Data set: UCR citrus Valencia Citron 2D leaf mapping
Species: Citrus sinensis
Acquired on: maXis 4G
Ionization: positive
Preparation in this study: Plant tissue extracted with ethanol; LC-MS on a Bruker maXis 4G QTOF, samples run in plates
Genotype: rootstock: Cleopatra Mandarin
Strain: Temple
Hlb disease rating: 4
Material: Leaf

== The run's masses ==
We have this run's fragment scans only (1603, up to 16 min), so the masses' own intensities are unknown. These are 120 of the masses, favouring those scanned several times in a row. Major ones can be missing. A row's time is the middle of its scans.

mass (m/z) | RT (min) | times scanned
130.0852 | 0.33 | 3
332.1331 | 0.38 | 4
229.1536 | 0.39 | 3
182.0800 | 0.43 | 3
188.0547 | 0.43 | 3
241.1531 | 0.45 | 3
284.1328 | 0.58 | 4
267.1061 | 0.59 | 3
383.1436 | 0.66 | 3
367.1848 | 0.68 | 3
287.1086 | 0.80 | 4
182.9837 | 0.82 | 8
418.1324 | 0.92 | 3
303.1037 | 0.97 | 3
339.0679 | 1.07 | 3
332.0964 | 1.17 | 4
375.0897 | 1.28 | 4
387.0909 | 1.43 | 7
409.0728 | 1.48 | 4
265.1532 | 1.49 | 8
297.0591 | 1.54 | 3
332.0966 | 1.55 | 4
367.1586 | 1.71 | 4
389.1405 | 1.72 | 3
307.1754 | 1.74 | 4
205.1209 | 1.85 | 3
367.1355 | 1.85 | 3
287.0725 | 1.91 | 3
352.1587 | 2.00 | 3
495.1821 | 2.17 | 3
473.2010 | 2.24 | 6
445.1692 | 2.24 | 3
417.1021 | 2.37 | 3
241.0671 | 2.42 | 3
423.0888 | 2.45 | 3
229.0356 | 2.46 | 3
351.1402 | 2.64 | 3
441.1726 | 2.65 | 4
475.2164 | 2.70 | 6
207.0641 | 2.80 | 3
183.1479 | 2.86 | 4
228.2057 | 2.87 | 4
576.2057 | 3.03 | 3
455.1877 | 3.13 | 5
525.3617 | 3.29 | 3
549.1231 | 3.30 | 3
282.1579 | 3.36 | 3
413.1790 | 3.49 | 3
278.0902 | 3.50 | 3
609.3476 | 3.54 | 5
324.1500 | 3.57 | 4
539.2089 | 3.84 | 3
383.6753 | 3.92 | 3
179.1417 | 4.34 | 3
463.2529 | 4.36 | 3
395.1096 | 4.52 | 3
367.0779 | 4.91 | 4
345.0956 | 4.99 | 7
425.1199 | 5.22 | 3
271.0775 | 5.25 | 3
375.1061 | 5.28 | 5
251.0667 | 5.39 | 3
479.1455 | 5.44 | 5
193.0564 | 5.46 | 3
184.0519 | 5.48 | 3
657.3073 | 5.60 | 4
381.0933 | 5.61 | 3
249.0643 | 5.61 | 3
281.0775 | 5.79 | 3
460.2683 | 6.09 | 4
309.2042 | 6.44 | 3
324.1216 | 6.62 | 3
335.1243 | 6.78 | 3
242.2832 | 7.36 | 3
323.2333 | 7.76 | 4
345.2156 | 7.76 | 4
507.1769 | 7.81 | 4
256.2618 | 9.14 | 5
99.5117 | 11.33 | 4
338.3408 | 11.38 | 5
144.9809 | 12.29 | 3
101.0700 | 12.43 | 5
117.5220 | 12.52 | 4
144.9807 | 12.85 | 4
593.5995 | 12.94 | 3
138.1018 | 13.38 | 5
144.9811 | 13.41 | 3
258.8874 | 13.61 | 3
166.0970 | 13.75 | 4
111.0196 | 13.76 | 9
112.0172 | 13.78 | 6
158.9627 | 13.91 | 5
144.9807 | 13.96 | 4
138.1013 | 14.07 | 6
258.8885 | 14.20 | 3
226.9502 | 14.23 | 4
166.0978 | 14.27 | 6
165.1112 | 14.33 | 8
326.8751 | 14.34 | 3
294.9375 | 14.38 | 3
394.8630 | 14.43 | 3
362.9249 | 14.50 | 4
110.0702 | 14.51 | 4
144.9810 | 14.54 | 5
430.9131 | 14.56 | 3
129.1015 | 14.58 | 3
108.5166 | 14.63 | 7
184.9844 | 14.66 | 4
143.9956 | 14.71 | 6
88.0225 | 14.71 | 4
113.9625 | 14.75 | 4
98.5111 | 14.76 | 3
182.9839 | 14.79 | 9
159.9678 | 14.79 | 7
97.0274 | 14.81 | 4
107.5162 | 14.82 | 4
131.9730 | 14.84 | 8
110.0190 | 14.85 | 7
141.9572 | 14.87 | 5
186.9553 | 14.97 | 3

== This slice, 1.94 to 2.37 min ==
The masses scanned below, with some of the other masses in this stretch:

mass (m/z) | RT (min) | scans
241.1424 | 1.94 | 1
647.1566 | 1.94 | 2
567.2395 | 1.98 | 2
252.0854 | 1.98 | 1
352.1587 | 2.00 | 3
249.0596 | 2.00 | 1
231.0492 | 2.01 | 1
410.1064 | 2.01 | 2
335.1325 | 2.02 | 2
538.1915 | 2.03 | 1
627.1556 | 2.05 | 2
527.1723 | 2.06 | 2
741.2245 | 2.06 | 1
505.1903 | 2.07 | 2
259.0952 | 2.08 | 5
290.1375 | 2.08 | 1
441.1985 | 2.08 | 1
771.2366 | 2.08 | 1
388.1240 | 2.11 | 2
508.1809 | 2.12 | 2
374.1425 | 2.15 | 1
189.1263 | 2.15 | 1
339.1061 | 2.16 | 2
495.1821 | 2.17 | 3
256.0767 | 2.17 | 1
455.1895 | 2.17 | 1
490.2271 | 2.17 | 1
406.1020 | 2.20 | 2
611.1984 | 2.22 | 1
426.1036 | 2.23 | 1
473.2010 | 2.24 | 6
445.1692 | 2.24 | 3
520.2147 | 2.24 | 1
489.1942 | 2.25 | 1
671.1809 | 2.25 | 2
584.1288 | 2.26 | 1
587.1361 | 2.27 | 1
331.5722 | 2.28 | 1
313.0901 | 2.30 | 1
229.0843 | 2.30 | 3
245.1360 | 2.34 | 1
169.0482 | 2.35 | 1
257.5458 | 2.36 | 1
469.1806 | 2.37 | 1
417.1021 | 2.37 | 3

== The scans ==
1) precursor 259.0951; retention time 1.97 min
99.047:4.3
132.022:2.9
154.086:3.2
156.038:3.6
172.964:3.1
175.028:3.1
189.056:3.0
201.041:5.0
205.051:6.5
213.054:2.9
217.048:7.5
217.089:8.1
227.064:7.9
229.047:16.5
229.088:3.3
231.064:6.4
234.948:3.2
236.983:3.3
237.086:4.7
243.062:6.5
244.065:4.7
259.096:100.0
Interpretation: Ion formula C15H15O4+; adduct and structure open. A better scan would help confirm this.

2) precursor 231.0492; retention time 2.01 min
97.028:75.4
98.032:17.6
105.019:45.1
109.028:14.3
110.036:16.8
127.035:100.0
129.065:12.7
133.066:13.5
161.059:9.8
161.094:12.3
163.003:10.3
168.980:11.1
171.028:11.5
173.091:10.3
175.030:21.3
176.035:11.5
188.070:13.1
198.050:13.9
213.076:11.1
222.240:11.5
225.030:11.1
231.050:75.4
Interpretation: Best ion formula, uncertain: C9H11O7+. A better scan would help confirm this.

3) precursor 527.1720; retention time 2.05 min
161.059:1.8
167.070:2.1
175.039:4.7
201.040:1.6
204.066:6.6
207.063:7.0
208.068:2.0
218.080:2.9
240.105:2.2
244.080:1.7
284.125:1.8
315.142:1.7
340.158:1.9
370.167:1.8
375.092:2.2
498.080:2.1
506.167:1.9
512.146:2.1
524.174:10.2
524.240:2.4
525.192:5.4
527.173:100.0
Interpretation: Best ion formula, uncertain: C22H32NaO13+. Another ion of the same compound would help confirm this.

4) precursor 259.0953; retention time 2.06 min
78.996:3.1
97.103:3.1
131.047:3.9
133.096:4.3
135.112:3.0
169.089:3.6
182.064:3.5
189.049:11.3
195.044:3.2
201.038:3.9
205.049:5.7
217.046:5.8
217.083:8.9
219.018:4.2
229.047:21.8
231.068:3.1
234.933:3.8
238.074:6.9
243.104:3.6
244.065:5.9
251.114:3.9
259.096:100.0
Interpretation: Mass differences fit C2H2O to 217.083. Fragments with one fitting formula: 135.112 C5H15N2O2+, 133.096 C5H13N2O2+.

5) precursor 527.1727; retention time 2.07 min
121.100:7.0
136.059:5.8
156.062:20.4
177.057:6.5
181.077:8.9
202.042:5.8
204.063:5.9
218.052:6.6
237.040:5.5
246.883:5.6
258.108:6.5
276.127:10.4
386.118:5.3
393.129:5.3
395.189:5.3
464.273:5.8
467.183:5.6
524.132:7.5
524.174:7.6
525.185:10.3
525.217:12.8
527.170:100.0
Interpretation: Ion formula C22H32NaO13+; adduct and structure open. Another ion of the same compound would help confirm this.

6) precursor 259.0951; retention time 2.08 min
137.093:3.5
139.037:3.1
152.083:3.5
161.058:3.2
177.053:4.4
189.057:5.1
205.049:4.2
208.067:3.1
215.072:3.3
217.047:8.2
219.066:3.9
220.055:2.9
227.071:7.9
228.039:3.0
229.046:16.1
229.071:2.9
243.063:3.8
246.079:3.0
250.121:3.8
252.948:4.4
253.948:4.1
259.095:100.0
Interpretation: Ion formula C15H15O4+; adduct and structure open. A better scan would help confirm this.

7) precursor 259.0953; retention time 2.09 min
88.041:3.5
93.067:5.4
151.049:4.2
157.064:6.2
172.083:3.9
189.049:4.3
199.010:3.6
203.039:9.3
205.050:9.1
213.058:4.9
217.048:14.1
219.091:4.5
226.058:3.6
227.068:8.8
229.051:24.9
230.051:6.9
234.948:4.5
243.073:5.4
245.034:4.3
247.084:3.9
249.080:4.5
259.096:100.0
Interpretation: Best ion formula, uncertain: C15H15O4+.

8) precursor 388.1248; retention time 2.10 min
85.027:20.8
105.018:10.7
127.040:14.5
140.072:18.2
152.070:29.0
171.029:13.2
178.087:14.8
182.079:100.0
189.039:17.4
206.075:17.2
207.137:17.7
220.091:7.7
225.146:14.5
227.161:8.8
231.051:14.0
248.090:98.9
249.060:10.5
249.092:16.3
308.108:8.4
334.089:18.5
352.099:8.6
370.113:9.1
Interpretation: C16H22NO10+; most likely C16H21NO10 as [M+H]+. No structure assigned. Estimated probability 0.76.
Fragment ions: 370.113 = C16H20NO9+ (loss of H2O) | 352.099 = C16H18NO8+ (loss of 2 H2O) | 249.060 = C9H13O8+ | 248.090 = C13H14NO4+ | 231.051 = C9H11O7+ | 207.137 = C13H19O2+ | 189.039 = C7H9O6+ | 178.087 = C10H12NO2+ | 171.029 = C7H7O5+ | 152.070 = C8H10NO2+ | 127.040 = C6H7O3+ | 105.018 = C3H5O4+ | 85.027 = C4H5O2+

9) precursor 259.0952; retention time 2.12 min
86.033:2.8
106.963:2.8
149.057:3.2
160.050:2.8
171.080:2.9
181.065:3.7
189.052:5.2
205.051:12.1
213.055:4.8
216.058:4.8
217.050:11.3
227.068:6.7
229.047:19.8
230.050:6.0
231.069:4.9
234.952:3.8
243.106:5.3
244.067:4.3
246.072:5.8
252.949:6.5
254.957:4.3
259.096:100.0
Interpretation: Ion formula C15H15O4+; adduct and structure open. A better scan would help confirm this.

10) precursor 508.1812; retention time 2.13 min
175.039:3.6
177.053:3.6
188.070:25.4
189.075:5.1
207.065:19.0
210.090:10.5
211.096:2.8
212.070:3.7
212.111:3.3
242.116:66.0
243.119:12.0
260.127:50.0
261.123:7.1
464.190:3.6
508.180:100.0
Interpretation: C24H30NO11+; most likely C24H29NO11 as [M+H]+. No structure assigned. Estimated probability 0.89. Likely class: Quinolines and derivatives.
Fragment ions: 508.180 = C24H30NO11+ precursor | 464.190 = C23H30NO9+ (loss of CO2) | 260.127 = C15H18NO3+ | 242.116 = C15H16NO2+ | 212.111 = C7H18NO6+ | 212.070 = C13H10NO2+ | 210.090 = C14H12NO+ | 207.065 = C11H11O4+ | 188.070 = C11H10NO2+ | 177.053 = C10H9O3+ | 175.039 = C10H7O3+

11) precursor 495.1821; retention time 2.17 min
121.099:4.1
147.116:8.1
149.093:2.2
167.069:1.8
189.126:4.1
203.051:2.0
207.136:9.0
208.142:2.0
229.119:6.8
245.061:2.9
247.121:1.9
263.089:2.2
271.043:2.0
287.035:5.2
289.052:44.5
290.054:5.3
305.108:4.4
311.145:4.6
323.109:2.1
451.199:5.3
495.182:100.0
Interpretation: C22H32NaO11+; most likely C22H32O11 as [M+Na]+. No structure assigned. A better scan would help confirm this. Estimated probability 0.90.
Fragment ions: 495.182 = C22H32NaO11+ precursor | 323.109 = C14H20NaO7+ | 311.145 = C14H24NaO6+ | 305.108 = C9H21O11+ | 289.052 = C9H14NaO9+ | 287.035 = C9H12NaO9+ | 229.119 = C13H18NaO2+ | 207.136 = C11H20NaO2+ | 203.051 = C6H12NaO6+ | 167.069 = C9H11O3+ | 149.093 = C8H14NaO+ | 147.116 = C11H15+

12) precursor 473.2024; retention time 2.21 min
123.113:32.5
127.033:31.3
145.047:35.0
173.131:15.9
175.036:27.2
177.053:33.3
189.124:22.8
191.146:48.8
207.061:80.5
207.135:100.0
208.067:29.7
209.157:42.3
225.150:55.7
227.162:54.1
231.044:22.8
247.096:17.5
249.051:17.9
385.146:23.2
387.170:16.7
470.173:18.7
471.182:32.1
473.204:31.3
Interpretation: Elutes with scan 11, and the two masses fit one molecule, C22H32O11, as [M+Na]+ there and [M+H]+ here. So this ion is probably C22H33O11+.

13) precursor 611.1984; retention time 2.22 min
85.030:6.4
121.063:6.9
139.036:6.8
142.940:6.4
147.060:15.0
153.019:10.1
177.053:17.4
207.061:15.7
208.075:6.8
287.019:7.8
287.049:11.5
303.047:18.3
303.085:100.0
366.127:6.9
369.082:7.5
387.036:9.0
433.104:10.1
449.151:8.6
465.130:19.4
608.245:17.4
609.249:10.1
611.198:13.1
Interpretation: Tentatively Hesperidin, COc1ccc(C2CC(=O)c3c(O)cc(OC4OC(COC5OC(C)C(O)C(O)C5O)C(O)C(O)C4O)cc3O2)cc1O or a related isomer (C28H34O15, [M+H]+). Estimated probability 0.56. Likely class: Flavonoids.
Fragment ions: 611.198 = C28H35O15+ precursor | 369.082 = C16H17O10+ | 303.085 = C16H15O6+ | 303.047 = C15H11O7+ | 177.053 = C10H9O3+ | 153.019 = C7H5O4+
Ranked candidates for C28H34O15 [M+H]+: Hesperidin, COc1ccc(C2CC(=O)c3c(O)cc(OC4OC(COC5OC(C)C(O)C(O)C5O)C(O)C(O)C4O)cc3O2)cc1O, p=0.26 | Clematin, COc1cc(C2CC(=O)c3c(O)cc(OC4OC(COC5OC(C)C(O)C(O)C5O)C(O)C(O)C4O)cc3O2)ccc1O, p=0.05 | COc1ccc(C2CC(=O)c3c(O)cc(O)cc3O2)cc1OC1OC(COC2OC(C)C(O)C(O)C2O)C(O)C(O)C1O, p=0.04 | COc1cc(O)cc(C2CC(=O)c3c(O)cc(OC4OC(CO)C(O)C(O)C4OC4OC(C)C(O)C(O)C4O)cc3O2)c1, p=0.03 | not listed, p=0.62

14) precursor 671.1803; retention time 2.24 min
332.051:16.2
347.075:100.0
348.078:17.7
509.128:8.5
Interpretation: C29H35O18+; most likely C29H34O18 as [M+H]+. No structure assigned. Estimated probability 0.98. Likely class: Flavonoids.
Fragment ions: 509.128 = C23H25O13+ | 347.075 = C17H15O8+
Ranked candidates for C29H34O18 [M+H]+: COc1cc(-c2oc3cc(O)c(OC)c(O)c3c(=O)c2OC2OC(COC3OC(CO)C(O)C(O)C3O)C(O)C(O)C2O)ccc1O, p=0.08 | Limocitrin 3-O-sophoroside, COc1cc(-c2oc3c(OC)c(O)cc(O)c3c(=O)c2OC2OC(CO)C(O)C(O)C2OC2OC(CO)C(O)C(O)C2O)ccc1O, p=0.03 | COc1cc(-c2oc3c(OC)c(O)cc(O)c3c(=O)c2OC2OC(COC3OC(CO)C(O)C(O)C3O)C(O)C(O)C2O)ccc1O (in silico), p=0.03 | not listed, p=0.86

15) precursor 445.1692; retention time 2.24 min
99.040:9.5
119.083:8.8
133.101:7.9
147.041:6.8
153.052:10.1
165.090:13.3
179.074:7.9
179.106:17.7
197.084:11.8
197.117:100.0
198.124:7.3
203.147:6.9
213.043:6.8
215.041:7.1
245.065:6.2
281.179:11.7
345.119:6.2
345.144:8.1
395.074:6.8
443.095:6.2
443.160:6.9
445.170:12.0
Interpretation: C20H29O11+; most likely C20H28O11 as [M+H]+. No structure assigned. A better scan would help confirm this. Estimated probability 0.75.
Fragment ions: 445.170 = C20H29O11+ precursor | 345.119 = C15H21O9+ | 245.065 = C10H13O7+ | 215.041 = C5H11O9+ | 197.117 = C11H17O3+ | 179.106 = C11H15O2+ | 165.090 = C10H13O2+ | 133.101 = C10H13+

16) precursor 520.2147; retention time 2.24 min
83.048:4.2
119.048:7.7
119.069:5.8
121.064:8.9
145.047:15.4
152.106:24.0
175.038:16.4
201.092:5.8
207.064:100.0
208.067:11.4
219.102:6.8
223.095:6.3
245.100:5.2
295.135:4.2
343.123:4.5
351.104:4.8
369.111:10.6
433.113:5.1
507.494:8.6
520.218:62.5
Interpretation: C26H34NO10+; most likely C26H33NO10 as [M+H]+. No structure assigned. Estimated probability 0.91. Likely class: Cinnamic acids and derivatives. A better scan would help confirm this.
Fragment ions: 520.218 = C26H34NO10+ precursor | 433.113 = C21H21O10+ (loss of C5H13N) | 351.104 = C17H19O8+ | 245.100 = C11H17O6+ | 223.095 = C12H15O4+ | 219.102 = C13H15O3+ | 207.064 = C11H11O4+ | 201.092 = C13H13O2+ | 175.038 = C10H7O3+ | 152.106 = C9H14NO+ | 121.064 = C8H9O+ | 119.069 = C5H11O3+ | 119.048 = C8H7O+ | 83.048 = C5H7O+
Ranked candidates for C26H33NO10 [M+H]+: CNCCc1ccc(OC2OC(COC(=O)C=Cc3cc(OC)c(O)c(OC)c3)C(O)C(O)C2O)cc1 (in silico), p=0.19 | not listed, p=0.81

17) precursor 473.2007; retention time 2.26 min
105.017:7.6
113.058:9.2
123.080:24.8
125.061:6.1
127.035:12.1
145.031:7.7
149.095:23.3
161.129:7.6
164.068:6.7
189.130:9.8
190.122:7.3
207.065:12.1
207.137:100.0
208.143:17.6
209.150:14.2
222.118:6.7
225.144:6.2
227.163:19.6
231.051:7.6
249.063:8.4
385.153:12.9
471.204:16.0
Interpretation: Comes out with scan 11, and the two masses fit one molecule, C22H32O11, as [M+Na]+ there and [M+H]+ here. The ion is then C22H33O11+.
Fragment ions: 231.051 = C9H11O7+ | 227.163 = C13H23O3+ | 207.137 = C13H19O2+ | 207.065 = C11H11O4+ | 149.095 = C10H13O+ | 123.080 = C8H11O+ | 105.017 = C3H5O4+

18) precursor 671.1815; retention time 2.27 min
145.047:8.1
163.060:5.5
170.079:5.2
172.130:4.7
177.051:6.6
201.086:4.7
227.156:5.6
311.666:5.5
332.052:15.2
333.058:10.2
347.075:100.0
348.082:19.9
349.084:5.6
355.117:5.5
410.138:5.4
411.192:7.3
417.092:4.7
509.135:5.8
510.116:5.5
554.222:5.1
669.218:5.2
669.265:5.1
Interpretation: C29H35O18+; most likely C29H34O18 as [M+H]+. No structure assigned. Estimated probability 0.82. Likely class: Flavonoids.
Fragment ions: 355.117 = C20H19O6+ | 347.075 = C17H15O8+ | 333.058 = C16H13O8+ | 163.060 = C6H11O5+

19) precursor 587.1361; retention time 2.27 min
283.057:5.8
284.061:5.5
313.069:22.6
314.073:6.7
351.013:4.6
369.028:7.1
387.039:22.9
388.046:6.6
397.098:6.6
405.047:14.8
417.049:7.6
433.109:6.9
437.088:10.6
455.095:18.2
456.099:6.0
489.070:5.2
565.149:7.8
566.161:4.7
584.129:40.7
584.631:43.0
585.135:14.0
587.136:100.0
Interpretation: C26H28NaO14+; most likely C26H28O14 as [M+Na]+. No structure assigned.

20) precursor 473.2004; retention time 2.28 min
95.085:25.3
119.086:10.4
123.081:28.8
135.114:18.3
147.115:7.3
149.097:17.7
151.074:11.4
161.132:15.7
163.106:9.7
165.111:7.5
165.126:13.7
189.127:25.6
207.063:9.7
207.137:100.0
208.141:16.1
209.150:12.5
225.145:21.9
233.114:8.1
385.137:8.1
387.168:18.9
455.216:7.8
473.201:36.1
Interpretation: Appears at about the same time as scan 11, and together they fit one molecule, C22H32O11, as [M+Na]+ there and [M+H]+ here. So this ion is probably C22H33O11+.
Fragment ions: 473.201 = C22H33O11+ precursor | 387.168 = C18H27O9+ (loss of C4H6O2) | 207.137 = C13H19O2+ | 207.063 = C11H11O4+ | 189.127 = C13H17O+ | 165.126 = C11H17O+ | 165.111 = C7H17O4+ | 161.132 = C12H17+ | 151.074 = C9H11O2+ | 149.097 = C10H13O+ | 123.081 = C8H11O+ | 119.086 = C9H11+ | 95.085 = C7H11+

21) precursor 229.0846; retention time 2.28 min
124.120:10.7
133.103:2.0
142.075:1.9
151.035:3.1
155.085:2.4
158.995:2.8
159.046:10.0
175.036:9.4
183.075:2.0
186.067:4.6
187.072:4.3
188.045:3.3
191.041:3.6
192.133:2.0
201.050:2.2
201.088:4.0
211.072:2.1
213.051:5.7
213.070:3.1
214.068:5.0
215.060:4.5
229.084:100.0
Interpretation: Ion formula C14H13O3+; adduct and structure open. A better scan would help confirm this.

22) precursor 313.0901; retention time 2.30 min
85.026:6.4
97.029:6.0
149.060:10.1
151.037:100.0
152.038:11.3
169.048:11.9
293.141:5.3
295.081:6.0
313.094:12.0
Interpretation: Best ion formula, uncertain: C14H17O8+. A better scan would help confirm this. Some main peaks are unassigned, so the spectrum may be mixed.

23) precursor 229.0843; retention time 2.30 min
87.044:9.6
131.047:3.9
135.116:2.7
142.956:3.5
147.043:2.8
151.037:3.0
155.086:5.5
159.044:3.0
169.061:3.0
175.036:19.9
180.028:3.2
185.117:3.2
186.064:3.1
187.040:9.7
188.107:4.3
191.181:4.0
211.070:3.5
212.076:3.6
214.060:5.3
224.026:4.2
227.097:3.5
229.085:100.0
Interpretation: Best ion formula, uncertain: C14H13O3+.

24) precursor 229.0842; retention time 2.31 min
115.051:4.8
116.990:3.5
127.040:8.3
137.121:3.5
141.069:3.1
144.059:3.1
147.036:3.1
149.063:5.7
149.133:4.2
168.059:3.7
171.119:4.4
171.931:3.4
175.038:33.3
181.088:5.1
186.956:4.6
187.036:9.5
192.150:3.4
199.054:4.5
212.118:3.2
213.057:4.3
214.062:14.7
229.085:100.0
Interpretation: Ion formula C14H13O3+; adduct and structure open. A better scan would help confirm this.

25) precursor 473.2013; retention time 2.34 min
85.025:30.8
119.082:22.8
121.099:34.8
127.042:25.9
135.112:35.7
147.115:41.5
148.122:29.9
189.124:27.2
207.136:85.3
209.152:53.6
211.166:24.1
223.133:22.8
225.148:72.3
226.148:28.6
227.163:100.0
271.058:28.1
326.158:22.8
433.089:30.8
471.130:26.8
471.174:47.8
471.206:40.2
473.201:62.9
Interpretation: Elutes with scan 11, and together they fit one molecule, C22H32O11, as [M+Na]+ there and [M+H]+ here. So this ion is probably C22H33O11+.

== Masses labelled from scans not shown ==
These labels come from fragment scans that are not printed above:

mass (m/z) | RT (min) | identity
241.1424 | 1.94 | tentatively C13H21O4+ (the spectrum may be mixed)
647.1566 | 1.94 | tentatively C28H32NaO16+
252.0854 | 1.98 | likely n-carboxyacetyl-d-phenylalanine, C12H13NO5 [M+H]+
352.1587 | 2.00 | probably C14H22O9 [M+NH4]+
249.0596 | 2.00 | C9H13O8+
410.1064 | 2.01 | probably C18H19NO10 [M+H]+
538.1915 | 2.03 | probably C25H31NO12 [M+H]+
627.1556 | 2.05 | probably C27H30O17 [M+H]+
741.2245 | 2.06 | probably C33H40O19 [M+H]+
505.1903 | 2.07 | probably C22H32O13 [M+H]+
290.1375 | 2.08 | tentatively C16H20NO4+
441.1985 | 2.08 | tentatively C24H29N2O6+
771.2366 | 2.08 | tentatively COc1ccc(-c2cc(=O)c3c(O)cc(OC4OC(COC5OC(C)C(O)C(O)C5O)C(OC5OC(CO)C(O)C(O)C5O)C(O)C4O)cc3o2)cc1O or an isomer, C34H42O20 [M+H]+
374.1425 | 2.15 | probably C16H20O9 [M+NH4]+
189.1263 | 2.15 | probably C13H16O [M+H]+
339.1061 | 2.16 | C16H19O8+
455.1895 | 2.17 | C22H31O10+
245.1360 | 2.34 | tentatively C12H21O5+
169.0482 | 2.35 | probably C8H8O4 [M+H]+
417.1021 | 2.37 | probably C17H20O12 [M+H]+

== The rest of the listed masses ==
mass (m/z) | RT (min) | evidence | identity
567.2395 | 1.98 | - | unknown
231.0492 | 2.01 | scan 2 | tentatively C9H11O7+
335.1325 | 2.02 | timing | probably [M+H]+ of the molecule that gives 352.1587 (C14H22O9)
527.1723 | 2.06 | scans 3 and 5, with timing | probably [M+Na]+ of the molecule that gives 505.1903 (C22H32O13)
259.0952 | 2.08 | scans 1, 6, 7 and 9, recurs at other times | probably C15H15O4+ (perhaps background, or a peak's tail)
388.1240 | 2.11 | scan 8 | probably C16H21NO10 [M+H]+
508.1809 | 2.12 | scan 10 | probably C24H29NO11 [M+H]+
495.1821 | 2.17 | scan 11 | probably C22H32O11 [M+Na]+
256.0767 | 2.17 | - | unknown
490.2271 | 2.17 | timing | probably [M+NH4]+ of the molecule that gives 495.1821 (C22H32O11)
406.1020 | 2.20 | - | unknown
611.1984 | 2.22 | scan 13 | tentatively Hesperidin or an isomer, C28H34O15 [M+H]+
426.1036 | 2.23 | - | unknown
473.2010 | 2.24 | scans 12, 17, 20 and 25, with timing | probably [M+H]+ of the molecule that gives 495.1821 (C22H32O11)
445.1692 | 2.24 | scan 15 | probably C20H28O11 [M+H]+
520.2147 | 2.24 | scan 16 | probably C26H33NO10 [M+H]+
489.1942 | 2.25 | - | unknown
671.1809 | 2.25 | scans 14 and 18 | probably C29H34O18 [M+H]+
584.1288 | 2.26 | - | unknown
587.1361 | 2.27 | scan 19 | probably C26H28O14 [M+Na]+
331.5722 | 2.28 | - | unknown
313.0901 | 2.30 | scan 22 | tentatively C14H17O8+ (the spectrum may be mixed)
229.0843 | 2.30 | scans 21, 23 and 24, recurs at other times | probably C14H13O3+ (perhaps background, or a peak's tail)
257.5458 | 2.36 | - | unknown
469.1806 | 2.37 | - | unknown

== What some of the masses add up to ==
- At 2.00 min, 2 masses probably come from one molecule, C14H22O9: 352.1587 [M+NH4]+ and 335.1325 [M+H]+.
- At 2.07 min, 2 masses probably come from one molecule, C22H32O13: 505.1903 [M+H]+ and 527.1723 [M+Na]+.
- At 2.17 min, 3 masses probably come from one molecule, C22H32O11: 495.1821 [M+Na]+, 473.2010 [M+H]+ and 490.2271 [M+NH4]+.